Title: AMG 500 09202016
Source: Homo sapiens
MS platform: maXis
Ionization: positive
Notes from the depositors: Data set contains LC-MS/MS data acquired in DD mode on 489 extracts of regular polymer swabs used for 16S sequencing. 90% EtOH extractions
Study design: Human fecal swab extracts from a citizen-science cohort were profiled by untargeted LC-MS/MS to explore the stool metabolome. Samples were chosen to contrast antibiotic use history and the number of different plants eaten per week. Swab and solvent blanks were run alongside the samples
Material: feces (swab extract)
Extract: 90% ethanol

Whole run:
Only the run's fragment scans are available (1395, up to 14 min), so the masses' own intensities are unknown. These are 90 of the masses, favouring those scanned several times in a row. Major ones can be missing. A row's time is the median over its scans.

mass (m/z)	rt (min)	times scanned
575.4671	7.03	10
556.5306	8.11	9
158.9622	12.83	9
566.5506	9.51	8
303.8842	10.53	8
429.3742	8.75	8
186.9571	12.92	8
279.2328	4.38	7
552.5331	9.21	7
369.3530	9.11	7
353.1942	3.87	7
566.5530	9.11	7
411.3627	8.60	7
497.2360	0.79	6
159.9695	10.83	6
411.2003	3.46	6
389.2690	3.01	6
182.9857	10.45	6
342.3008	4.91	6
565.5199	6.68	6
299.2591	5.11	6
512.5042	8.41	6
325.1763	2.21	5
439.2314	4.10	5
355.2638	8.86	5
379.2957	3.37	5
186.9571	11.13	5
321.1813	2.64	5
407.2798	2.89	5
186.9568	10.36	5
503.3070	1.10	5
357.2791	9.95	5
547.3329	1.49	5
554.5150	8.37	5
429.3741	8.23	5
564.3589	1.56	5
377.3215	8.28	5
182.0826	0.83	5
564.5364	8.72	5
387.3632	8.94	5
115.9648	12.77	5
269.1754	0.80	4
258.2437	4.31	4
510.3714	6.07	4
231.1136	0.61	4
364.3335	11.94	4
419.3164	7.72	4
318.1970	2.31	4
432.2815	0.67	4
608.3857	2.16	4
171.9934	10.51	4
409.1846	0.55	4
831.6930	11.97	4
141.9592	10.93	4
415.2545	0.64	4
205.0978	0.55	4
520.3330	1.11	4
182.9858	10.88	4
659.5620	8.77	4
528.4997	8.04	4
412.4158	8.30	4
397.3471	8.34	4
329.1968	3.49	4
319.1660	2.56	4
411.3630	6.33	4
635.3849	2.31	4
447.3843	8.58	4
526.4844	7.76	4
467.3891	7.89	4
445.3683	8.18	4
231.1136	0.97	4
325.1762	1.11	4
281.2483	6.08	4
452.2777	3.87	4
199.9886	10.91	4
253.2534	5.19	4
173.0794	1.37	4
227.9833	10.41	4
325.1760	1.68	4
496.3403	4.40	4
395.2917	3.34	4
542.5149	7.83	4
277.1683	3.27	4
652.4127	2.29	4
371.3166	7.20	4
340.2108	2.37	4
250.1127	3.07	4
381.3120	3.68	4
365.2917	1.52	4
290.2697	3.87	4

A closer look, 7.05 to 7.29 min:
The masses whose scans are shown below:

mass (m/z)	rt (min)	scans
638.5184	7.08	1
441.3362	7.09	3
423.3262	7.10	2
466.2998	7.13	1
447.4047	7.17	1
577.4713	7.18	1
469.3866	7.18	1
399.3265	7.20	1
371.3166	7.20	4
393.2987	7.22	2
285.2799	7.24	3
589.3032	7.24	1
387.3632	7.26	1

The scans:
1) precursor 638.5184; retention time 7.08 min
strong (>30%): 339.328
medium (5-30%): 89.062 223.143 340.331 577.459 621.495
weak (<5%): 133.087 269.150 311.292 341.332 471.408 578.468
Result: Ion C34H72NO9+, likely [M+NH4]+ of C34H68O9; structure open. Confidence 0.94.
Possible structures for C34H68O9 [M+NH4]+ (probability): CCCCCCCCCCCCCCCCCCCC(=O)OCCOCCOCCOCCOCCOCCOCCO (in silico): 0.18; CCCCCCCCC=CCCCCCCCCOCCOCCOCCOCCOCCOCCOCCOCCO: 0.07; not listed: 0.75
Fragment ions: 339.328 C22H43O2+; 621.495 C34H69O9+

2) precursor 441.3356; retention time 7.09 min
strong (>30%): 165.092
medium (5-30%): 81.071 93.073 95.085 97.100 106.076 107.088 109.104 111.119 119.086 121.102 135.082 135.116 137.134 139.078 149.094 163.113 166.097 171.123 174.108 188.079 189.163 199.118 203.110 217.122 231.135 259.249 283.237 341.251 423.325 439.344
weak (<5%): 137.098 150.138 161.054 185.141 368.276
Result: Ion formula probably C29H45O3+. This scan alone may not settle the call. Confidence 0.83.
Possible structures for C29H44O3 [M+H]+ (probability): Vatiquinone, CC(C)=CCCC(C)=CCCC(C)=CCCC(C)(O)CCC1=C(C)C(=O)C(C)=C(C)C1=O: 0.33; 13'-hydroxy-alpha-tocotrienol, CC(=CCCC(C)=CCCC(C)=CCCC1(C)CCc2c(C)c(O)c(C)c(C)c2O1)CO: 0.05; not listed: 0.62
Fragment ions: 81.071 C6H9+; 119.086 C9H11+; 121.102 C9H13+; 163.113 C11H15O+; 165.092 C10H13O2+

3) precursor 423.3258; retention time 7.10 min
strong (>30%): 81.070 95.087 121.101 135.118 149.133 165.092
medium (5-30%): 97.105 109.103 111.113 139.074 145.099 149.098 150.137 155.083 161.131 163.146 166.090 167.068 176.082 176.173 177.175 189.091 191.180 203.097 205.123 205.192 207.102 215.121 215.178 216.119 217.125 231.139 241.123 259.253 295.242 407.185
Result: The ion is C29H43O2+. Confidence 0.97. Class: Prenol lipids.
Fragment ions: 81.070 C6H9+; 121.101 C9H13+; 135.118 C10H15+; 149.133 C11H17+; 165.092 C10H13O2+; 189.091 C12H13O2+; 191.180 C14H23+; 205.123 C13H17O2+; 231.139 C15H19O2+; 241.123 C16H17O2+; 295.242 C22H31+

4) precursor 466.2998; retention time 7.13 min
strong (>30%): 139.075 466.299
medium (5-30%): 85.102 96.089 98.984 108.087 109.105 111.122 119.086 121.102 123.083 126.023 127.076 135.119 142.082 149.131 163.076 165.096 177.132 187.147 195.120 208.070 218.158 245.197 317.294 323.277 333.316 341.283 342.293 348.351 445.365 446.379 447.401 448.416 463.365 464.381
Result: [M+H-H2O]+ of C26H45NO5S; a weak lead is Taurolithocholic acid, CC(CCC(=O)NCCS(=O)(=O)O)C1CCC2C3CCC4CC(O)CCC4(C)C3CCC12C or something close to it.

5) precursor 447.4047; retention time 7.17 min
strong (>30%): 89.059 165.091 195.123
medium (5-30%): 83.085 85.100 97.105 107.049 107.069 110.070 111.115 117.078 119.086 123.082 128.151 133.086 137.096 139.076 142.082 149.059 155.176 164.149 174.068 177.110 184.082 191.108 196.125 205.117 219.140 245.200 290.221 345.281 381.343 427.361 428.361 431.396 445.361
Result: Ion formula probably C26H55O5+.

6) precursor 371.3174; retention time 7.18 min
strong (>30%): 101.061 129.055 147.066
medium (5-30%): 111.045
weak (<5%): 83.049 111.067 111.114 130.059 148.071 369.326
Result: Ion C22H43O4+, likely [M+H]+ of C22H42O4; structure open. Confidence 0.90. Class: Fatty Acyls. This scan alone may not settle the call.
Possible structures for C22H42O4 [M+H]+ (probability): 2-(2-hydroxyethoxy)ethyl (Z)-octadec-9-enoate, CCCCCCCCC=CCCCCCCCC(=O)OCCOCCO: 0.45; not listed: 0.55
Fragment ions: 101.061 C5H9O2+; 111.045 C6H7O2+; 129.055 C6H9O3+; 147.066 C6H11O4+

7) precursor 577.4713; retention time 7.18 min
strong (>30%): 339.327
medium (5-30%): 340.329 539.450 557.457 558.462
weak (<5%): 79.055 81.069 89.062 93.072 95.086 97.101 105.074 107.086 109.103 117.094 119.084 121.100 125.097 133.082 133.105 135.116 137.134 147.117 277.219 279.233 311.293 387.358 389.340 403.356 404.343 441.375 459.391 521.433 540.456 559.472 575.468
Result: Ion formula probably C32H65O8+. This scan alone may not settle the call. Confidence 0.69.
Possible structures for C32H64O8 [M+H]+ (probability): CCCCCCCCCCCCCCCCCCCC(=O)OCCOCCOCCOCCOCCOCCO (in silico): 0.13; not listed: 0.87
Fragment ions: 95.086 C7H11+; 107.086 C8H11+; 339.327 C22H43O2+

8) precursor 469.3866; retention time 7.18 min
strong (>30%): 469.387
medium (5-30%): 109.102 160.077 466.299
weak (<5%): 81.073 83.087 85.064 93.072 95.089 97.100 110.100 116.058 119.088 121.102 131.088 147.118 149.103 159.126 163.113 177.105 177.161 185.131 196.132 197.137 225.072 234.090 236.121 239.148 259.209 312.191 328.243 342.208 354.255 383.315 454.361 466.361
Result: The ion is C26H54NaO5+. Another ion of the same compound would help confirm this.

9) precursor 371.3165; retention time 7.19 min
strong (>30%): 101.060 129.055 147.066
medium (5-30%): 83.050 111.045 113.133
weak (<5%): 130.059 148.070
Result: Putatively Di(2-ethylhexyl) adipate (C22H42O4, [M+H]+): CCCCC(CC)COC(=O)CCCCC(=O)OCC(CC)CCCC. Class: Lipids and lipid-like molecules > Fatty Acyls.
Fragment ions: 101.060 C5H9O2+; 111.045 C6H7O2+; 129.055 C6H9O3+; 147.066 C6H11O4+

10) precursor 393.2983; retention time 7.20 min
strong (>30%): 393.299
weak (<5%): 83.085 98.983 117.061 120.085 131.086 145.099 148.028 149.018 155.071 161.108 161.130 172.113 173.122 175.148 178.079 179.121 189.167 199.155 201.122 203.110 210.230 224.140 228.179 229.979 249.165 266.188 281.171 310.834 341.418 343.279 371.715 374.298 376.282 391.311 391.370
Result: Elutes with scan 9, and together they fit one molecule, C22H42O4, as [M+H]+ there and [M+Na]+ here. So this ion is probably C22H42NaO4+.

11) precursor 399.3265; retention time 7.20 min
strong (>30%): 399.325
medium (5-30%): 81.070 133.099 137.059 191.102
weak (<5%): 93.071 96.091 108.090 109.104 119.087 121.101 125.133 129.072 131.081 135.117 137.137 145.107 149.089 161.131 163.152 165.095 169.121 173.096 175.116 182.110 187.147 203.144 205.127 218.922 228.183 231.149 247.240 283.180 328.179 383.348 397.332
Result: Ion formula probably C27H43O2+.

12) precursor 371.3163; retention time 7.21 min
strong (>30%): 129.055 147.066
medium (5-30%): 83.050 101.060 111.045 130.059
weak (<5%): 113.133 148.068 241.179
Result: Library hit: Di(2-ethylhexyl) adipate; C22H42O4; [M+H]+; CCCCC(CC)COC(=O)CCCCC(=O)OCC(CC)CCCC.
Fragment ions: 101.060 C5H9O2+; 111.045 C6H7O2+; 129.055 C6H9O3+; 147.066 C6H11O4+

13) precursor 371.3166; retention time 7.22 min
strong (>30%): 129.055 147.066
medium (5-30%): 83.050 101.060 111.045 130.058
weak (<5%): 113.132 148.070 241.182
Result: [M+H]+ of Di(2-ethylhexyl) adipate (C22H42O4); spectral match. CCCCC(CC)COC(=O)CCCCC(=O)OCC(CC)CCCC No standard was run, so an isomer is possible. (Lipids and lipid-like molecules / Fatty Acyls).
Fragment ions: 101.060 C5H9O2+; 111.045 C6H7O2+; 129.055 C6H9O3+; 147.066 C6H11O4+

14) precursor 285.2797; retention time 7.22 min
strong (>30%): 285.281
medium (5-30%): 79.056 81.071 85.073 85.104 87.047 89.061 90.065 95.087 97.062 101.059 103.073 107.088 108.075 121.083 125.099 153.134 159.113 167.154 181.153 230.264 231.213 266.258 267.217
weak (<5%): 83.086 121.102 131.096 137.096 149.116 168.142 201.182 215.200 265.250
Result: Ion formula probably C18H37O2+.

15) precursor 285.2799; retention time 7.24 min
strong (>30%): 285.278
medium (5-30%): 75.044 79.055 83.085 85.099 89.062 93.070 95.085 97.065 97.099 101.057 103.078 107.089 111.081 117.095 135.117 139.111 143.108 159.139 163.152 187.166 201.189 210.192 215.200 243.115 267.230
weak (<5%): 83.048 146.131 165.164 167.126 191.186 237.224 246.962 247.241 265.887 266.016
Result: The ion is C18H37O2+.

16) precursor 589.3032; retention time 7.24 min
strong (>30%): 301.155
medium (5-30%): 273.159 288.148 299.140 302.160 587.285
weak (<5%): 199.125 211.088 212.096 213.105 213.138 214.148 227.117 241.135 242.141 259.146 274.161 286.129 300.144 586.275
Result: Ion C33H41N4O6+, likely [M+H]+ of C33H40N4O6; structure open. Confidence 0.74.
Possible structures for C33H40N4O6 [M+H]+ (probability): CCC1=C(C)C(=Cc2[nH]c(Cc3[nH]c(C=C4NC(=O)C(CC)=C4C)c(C)c3CCC(=O)O)c(CCC(=O)O)c2C)NC1=O: 0.25; CCC1=C(C)C(=Cc2[nH]c(Cc3[nH]c(C=C4NC(=O)C(C)=C4CC)c(C)c3CCC(=O)O)c(CCC(=O)O)c2C)NC1=O: 0.20; CCC1=C(C)C(=O)N=C1Cc1[nH]c(Cc2[nH]c(CC3=NC(=O)C(C)=C3CC)c(C)c2CCC(=O)O)c(CCC(=O)O)c1C: 0.06; CCC1=C(C)C(=O)NC1=Cc1[nH]c(Cc2[nH]c(CC3=NC(=O)C(C)=C3CC)c(CCC(=O)O)c2C)c(C)c1CCC(=O)O: 0.04; not listed: 0.45
Fragment ions: 241.135 C15H17N2O+; 299.140 C17H19N2O3+; 301.155 C17H21N2O3+

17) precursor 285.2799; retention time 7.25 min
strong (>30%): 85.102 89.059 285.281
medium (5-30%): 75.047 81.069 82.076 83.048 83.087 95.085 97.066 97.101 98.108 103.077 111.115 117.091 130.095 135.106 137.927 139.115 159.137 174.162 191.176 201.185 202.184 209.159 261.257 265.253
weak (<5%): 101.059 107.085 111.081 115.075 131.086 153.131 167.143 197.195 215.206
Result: The ion is C18H37O2+.

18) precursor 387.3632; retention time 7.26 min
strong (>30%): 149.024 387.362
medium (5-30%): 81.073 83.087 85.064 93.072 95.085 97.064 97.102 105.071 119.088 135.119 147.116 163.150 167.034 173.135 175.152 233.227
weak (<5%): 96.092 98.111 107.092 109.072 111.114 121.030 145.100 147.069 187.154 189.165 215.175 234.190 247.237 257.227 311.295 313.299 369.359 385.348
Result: Ion formula probably C27H47O+. This scan alone may not settle the call. Much of the strong signal is not assigned to this ion.

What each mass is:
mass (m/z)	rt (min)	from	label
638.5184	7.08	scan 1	probably C34H68O9 [M+NH4]+
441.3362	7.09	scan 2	tentatively C29H45O3+
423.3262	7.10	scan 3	C29H43O2+
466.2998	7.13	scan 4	tentatively Taurolithocholic acid or an isomer, C26H45NO5S [M+H-H2O]+
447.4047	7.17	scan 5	tentatively C26H55O5+
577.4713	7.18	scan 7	tentatively C32H65O8+
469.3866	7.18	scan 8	probably C26H54NaO5+
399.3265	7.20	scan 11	tentatively C27H43O2+
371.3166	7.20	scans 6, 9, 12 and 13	putatively Di(2-ethylhexyl) adipate, C22H42O4 [M+H]+, usually a lab contaminant
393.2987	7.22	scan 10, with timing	probably [M+Na]+ of the molecule that gives 371.3166 (putatively Di(2-ethylhexyl) adipate), usually a lab contaminant
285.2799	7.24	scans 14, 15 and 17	tentatively C18H37O2+
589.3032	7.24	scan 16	probably C33H40N4O6 [M+H]+
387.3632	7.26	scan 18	tentatively C27H47O+ (the spectrum may be mixed)

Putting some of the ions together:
- At 7.20 min, 2 masses probably come from one molecule, putatively Di(2-ethylhexyl) adipate (C22H42O4), usually a lab contaminant: 371.3166 [M+H]+ and 393.2987 [M+Na]+.